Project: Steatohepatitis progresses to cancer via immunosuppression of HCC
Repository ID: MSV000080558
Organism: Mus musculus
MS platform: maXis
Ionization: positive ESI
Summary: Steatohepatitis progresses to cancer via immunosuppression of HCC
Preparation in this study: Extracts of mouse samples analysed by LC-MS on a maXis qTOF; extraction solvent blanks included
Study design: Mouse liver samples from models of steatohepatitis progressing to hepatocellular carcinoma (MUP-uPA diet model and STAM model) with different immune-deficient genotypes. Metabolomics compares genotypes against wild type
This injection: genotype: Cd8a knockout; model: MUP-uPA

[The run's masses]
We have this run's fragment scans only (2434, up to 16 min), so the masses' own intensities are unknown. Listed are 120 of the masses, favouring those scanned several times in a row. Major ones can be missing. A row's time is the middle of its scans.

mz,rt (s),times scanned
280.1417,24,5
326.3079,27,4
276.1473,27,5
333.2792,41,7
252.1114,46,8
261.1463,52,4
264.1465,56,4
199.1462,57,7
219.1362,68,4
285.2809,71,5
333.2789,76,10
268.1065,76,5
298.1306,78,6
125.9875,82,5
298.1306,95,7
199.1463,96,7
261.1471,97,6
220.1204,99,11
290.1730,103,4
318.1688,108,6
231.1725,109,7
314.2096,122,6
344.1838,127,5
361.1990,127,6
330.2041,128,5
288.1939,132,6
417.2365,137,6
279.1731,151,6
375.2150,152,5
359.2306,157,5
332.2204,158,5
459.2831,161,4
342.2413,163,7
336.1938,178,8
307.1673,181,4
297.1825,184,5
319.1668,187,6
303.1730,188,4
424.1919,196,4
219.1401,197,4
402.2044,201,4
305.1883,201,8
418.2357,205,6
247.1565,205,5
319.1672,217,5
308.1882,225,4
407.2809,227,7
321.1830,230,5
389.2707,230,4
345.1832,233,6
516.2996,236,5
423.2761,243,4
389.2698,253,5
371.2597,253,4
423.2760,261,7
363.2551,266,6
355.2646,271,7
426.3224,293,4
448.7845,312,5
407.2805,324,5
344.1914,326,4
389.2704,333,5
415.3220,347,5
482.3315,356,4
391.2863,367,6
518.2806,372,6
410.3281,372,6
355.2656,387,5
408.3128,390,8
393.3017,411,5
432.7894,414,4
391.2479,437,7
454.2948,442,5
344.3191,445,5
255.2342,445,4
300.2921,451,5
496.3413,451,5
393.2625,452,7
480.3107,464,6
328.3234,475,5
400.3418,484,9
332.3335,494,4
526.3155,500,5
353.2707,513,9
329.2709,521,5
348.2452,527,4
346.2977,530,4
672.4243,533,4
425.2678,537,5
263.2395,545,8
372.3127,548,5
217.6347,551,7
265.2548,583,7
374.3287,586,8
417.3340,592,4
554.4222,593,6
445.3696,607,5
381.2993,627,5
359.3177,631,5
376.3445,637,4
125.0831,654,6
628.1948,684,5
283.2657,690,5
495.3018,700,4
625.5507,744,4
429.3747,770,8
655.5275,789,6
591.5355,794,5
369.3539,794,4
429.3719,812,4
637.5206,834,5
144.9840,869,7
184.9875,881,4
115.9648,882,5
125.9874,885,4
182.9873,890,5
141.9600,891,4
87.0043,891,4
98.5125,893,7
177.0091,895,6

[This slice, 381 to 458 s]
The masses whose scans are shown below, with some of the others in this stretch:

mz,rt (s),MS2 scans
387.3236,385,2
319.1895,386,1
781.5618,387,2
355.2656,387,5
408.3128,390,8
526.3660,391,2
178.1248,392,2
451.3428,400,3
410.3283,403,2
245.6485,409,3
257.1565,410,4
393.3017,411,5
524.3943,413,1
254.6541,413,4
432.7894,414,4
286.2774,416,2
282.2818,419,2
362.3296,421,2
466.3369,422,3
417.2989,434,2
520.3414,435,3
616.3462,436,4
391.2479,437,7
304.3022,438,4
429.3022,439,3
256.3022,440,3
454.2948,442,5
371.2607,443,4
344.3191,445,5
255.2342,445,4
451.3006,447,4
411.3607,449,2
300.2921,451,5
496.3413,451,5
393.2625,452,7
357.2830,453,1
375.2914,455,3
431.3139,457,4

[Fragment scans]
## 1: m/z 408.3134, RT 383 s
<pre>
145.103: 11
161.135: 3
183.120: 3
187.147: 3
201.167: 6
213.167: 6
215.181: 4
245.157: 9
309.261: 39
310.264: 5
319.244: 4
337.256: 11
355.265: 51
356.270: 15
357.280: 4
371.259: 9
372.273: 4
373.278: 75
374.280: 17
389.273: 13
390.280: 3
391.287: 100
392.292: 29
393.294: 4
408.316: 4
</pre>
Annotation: [M+NH4]+ of C24H38O4; best candidate, uncertain: 12-Ketolithocholic acid, CC(CCC(=O)O)C1CCC2C3CCC4CC(O)CCC4(C)C3CC(=O)C12C. (p = 0.55). Class: Steroids and steroid derivatives.
Chance of each structure for C24H38O4 [M+NH4]+: 12-Ketolithocholic acid, CC(CCC(=O)O)C1CCC2C3CCC4CC(O)CCC4(C)C3CC(=O)C12C 0.55 | 7beta-Hydroxy-12-oxo-5beta-cholan-24-oic Acid, CC(CCC(=O)O)C1CCC2C3C(O)CC4CCCCC4(C)C3CC(=O)C12C 0.07 | 3a,7k-chenodeoxy-cholic-acid, CC(CCC(=O)O)C1CCC2C3C(=O)CC4CC(O)CCC4(C)C3CCC12C 0.06 | none of these 0.32
Annotated peaks: 145.103 = C11H13+ | 201.167 = C15H21+ | 213.167 = C16H21+ | 309.261 = C23H33+ | 337.256 = C24H33O+ | 355.265 = C24H35O2+ (2 H2O + NH3 lost) | 373.278 = C24H37O3+ (H2O + NH3 lost) | 391.287 = C24H39O4+ (NH3 lost) | 408.316 = C24H42NO4+ (precursor)

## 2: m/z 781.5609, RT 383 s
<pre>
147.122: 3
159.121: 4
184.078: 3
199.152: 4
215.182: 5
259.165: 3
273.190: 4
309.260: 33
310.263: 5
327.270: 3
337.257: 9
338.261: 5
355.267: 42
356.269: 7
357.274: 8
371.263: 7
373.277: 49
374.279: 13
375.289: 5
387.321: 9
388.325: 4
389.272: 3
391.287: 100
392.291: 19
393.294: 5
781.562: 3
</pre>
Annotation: Appears at about the same time as scan 1, and together they fit one molecule, C24H38O4, as [M+NH4]+ there and [2M+H]+ here. So this ion is probably C48H77O8+.
Annotated peaks: 215.182 = C16H23+ | 309.260 = C23H33+ | 355.267 = C24H35O2+ | 371.263 = C24H35O3+ | 373.277 = C24H37O3+ | 375.289 = C24H39O3+ | 391.287 = C24H39O4+ | 781.562 = C48H77O8+ (precursor)

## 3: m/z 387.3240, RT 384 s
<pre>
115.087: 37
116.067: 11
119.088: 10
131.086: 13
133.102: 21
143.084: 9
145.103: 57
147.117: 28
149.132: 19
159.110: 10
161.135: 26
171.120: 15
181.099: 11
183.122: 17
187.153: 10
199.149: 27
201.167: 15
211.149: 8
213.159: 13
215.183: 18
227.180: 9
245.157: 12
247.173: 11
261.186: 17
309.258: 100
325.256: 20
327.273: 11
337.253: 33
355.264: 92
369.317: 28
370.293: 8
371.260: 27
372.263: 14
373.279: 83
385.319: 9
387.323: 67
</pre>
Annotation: Likely formula C21H42N2O4 ([M+H]+, ion C21H43N2O4+). A better scan would help confirm this. (p = 0.84).
Chance of each structure for C21H42N2O4 [M+H]+: 3-hydroxyhexadecanoyl ornithine, CCCCCCCCCCCCCC(O)CC(=O)NC(CCCN)C(=O)O 0.16 | none of these 0.84
Annotated peaks: 115.087 = C5H11N2O+ | 119.088 = C9H11+ | 131.086 = C10H11+ | 133.102 = C10H13+ | 143.084 = C6H11N2O2+ | 145.103 = C11H13+ | 147.117 = C11H15+ | 149.132 = C11H17+ | 161.135 = C12H17+ | 171.120 = C13H15+ | 181.099 = C9H13N2O2+ | 199.149 = C15H19+ | 201.167 = C15H21+ | 211.149 = C16H19+ | 213.159 = C11H21N2O2+ (C10H22O2 lost) | 309.258 = C18H33N2O2+ | 369.317 = C21H41N2O3+ (H2O lost) | 370.293 = C21H40NO4+ (NH3 lost)

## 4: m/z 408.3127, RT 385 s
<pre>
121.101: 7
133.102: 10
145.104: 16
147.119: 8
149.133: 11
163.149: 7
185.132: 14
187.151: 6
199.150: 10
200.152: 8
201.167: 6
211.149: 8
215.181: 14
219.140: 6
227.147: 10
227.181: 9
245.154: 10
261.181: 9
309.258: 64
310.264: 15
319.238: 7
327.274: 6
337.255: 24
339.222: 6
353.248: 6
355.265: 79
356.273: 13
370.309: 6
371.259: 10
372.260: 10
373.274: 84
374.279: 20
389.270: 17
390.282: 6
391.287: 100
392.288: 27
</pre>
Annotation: [M+NH4]+ of C24H38O4; best candidate, uncertain: 12-Ketolithocholic acid, CC(CCC(=O)O)C1CCC2C3CCC4CC(O)CCC4(C)C3CC(=O)C12C. (p = 0.55). Class: Steroids and steroid derivatives.
Chance of each structure for C24H38O4 [M+NH4]+: 12-Ketolithocholic acid, CC(CCC(=O)O)C1CCC2C3CCC4CC(O)CCC4(C)C3CC(=O)C12C 0.55 | 7beta-Hydroxy-12-oxo-5beta-cholan-24-oic Acid, CC(CCC(=O)O)C1CCC2C3C(O)CC4CCCCC4(C)C3CC(=O)C12C 0.07 | 3a,7k-chenodeoxy-cholic-acid, CC(CCC(=O)O)C1CCC2C3C(=O)CC4CC(O)CCC4(C)C3CCC12C 0.06 | none of these 0.32
Annotated peaks: 121.101 = C9H13+ | 133.102 = C10H13+ | 145.104 = C11H13+ | 147.119 = C11H15+ | 149.133 = C11H17+ | 163.149 = C12H19+ | 185.132 = C14H17+ | 187.151 = C14H19+ | 199.150 = C15H19+ | 201.167 = C15H21+ | 211.149 = C16H19+ | 215.181 = C16H23+ (C8H19NO4 lost) | 219.140 = C14H19O2+ (C10H23NO2 lost) | 309.258 = C23H33+ | 327.274 = C23H35O+ | 337.255 = C24H33O+ | 355.265 = C24H35O2+ (2 H2O + NH3 lost) | 373.274 = C24H37O3+ (H2O + NH3 lost) | 391.287 = C24H39O4+ (NH3 lost)

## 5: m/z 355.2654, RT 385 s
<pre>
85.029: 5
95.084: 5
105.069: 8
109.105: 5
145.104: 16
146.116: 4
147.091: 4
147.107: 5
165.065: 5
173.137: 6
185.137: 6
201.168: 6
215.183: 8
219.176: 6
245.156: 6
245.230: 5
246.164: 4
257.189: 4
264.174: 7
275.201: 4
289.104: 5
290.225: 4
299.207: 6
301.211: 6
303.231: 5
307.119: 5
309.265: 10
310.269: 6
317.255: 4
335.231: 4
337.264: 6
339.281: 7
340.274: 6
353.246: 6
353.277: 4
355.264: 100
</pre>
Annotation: Composition C24H35O2+; not identified further. A better scan would help confirm this.

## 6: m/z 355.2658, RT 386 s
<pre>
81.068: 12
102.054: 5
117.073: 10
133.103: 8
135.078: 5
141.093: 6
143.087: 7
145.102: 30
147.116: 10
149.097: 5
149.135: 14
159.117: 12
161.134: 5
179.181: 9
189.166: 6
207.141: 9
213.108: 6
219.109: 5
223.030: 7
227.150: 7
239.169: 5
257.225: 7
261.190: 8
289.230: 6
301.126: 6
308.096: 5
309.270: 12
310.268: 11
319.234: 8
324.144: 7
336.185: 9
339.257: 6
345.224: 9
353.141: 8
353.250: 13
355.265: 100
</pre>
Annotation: Ion formula probably C24H35O2+.

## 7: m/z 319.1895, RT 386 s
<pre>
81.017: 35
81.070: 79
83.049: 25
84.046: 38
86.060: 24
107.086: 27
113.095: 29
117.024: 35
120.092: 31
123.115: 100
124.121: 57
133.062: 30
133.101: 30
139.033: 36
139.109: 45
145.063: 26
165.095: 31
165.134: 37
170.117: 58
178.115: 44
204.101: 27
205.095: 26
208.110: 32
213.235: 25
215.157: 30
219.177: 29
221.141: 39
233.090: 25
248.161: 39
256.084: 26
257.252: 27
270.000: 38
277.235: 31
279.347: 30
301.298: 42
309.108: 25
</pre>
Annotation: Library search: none. No confident formula. Low-mass fragments fit 86.060 C4H8NO+, 84.046 C4H6NO+. Often a marker: 84.046 (glutamate or glutamine fragment); isomers are possible.

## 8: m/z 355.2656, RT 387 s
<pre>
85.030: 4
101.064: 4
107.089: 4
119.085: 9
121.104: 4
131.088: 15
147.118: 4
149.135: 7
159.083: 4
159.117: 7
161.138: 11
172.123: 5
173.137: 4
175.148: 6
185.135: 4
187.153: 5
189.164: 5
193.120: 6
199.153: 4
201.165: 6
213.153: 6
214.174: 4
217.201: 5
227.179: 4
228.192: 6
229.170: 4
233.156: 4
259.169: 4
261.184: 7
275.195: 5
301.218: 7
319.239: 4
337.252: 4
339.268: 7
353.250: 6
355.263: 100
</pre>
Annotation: Ion formula probably C24H35O2+.

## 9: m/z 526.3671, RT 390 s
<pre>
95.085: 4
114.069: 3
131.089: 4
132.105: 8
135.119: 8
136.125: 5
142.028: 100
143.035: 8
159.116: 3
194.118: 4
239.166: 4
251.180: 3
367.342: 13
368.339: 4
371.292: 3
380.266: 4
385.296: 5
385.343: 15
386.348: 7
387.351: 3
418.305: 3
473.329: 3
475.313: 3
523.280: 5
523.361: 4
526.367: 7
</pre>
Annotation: Ion formula probably C29H53NO5P+. A better scan would help confirm this. (p = 0.68).
Chance of each structure for C29H49O5P [M+NH4]+: COP(=O)(O)C(=O)OC1CCC2(C)C(=CCC3C2CCC2(C)C(C(C)CCCC(C)C)CCC32)C1 0.13 | none of these 0.87
Annotated peaks: 135.119 = C10H15+ | 367.342 = C27H43+ | 526.367 = C29H53NO5P+ (precursor)

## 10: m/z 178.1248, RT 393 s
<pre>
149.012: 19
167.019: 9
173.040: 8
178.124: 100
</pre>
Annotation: Ion formula probably C11H16NO+. A better scan would help confirm this.

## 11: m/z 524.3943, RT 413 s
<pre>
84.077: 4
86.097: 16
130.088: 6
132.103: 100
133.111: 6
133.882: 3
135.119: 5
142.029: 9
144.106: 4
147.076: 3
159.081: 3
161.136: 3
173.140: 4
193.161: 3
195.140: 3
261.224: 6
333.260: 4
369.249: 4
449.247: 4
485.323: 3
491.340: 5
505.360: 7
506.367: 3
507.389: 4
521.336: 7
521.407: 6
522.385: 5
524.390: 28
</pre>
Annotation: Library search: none. No confident formula. Low-mass fragments fit 135.119 C10H15+, 86.097 C5H12N+. Often a marker: 86.097 (leucine or isoleucine immonium); isomers are possible.

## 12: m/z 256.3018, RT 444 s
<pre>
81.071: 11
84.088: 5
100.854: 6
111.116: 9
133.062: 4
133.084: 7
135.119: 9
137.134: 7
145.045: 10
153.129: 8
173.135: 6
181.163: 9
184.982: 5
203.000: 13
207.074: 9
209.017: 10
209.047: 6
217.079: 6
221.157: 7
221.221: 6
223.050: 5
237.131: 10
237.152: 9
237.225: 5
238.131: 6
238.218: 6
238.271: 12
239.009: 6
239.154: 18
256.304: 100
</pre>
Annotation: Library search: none. No confident formula.

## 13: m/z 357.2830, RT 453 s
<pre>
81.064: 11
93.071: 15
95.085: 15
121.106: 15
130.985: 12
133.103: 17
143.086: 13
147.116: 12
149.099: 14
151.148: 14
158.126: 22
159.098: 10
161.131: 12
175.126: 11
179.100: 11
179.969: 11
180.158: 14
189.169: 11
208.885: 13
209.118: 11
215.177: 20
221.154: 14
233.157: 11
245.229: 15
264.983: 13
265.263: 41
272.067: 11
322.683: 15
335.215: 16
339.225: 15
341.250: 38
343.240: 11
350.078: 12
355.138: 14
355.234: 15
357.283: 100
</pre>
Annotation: Composition C24H37O2+; not identified further. A better scan would help confirm this. Much of the strong signal is not assigned to this ion.

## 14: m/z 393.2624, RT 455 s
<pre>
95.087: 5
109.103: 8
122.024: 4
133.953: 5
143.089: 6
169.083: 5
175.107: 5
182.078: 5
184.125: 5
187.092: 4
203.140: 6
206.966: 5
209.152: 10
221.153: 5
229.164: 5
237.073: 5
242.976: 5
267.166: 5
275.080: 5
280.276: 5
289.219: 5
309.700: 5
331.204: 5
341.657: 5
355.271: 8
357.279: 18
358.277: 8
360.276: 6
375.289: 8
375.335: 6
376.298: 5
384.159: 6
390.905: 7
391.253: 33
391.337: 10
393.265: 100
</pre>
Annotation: Composition C21H38NaO5+; not identified further. Another ion of the same compound would help confirm this.

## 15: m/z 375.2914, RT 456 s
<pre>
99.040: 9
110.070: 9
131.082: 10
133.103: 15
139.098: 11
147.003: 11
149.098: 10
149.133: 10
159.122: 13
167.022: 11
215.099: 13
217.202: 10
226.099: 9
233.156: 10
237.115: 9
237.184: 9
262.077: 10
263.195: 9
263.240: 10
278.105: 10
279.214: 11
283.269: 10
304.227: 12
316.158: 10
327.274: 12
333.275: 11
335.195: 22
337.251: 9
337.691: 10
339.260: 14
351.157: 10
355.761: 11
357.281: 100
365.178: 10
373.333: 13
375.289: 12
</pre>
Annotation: Ion formula probably C24H39O3+.

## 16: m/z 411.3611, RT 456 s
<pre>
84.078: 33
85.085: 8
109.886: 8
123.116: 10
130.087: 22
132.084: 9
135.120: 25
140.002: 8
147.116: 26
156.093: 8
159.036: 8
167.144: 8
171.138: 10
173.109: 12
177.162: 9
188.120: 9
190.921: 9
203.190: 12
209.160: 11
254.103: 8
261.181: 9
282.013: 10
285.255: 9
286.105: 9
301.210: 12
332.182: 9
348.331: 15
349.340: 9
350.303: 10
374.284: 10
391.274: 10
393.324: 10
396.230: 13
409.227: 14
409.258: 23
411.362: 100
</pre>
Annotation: Ion formula probably C24H47N2O3+. A better scan would help confirm this.

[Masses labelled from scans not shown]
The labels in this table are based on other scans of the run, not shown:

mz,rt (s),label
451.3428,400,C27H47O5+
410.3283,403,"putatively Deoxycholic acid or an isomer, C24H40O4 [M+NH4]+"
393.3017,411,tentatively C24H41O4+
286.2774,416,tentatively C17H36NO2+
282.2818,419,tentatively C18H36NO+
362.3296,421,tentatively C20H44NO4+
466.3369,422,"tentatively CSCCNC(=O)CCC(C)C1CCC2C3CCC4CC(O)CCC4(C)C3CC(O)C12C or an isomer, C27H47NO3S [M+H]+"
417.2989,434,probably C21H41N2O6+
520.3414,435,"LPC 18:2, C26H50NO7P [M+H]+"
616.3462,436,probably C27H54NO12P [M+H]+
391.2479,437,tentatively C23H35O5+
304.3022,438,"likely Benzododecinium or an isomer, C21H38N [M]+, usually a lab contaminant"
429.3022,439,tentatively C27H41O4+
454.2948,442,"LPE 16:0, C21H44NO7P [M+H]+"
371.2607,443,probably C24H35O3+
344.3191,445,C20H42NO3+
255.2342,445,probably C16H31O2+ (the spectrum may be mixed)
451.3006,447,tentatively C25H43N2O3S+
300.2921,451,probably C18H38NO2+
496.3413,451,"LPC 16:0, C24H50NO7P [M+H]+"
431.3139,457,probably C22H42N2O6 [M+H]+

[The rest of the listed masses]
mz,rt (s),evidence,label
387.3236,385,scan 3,probably C21H42N2O4 [M+H]+
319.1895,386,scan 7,unassigned
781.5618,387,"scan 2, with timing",probably [2M+H]+ of the molecule that gives 408.3128 (tentatively 12-Ketolithocholic acid)
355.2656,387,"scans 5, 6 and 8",probably C24H35O2+
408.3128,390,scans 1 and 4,"tentatively 12-Ketolithocholic acid, C24H38O4 [M+NH4]+"
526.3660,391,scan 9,tentatively C29H53NO5P+
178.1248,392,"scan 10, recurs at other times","tentatively C11H16NO+ (perhaps background, or a peak's tail)"
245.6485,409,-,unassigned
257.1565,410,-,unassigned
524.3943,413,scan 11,unassigned
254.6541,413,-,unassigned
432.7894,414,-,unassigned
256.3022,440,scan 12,unassigned
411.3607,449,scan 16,tentatively C24H47N2O3+
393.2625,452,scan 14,probably C21H38NaO5+
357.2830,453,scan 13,probably C24H37O2+ (the spectrum may be mixed)
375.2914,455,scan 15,tentatively C24H39O3+

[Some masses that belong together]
- At 390 s, 2 masses probably come from one molecule, tentatively 12-Ketolithocholic acid (C24H38O4): 408.3128 [M+NH4]+ and 781.5618 [2M+H]+.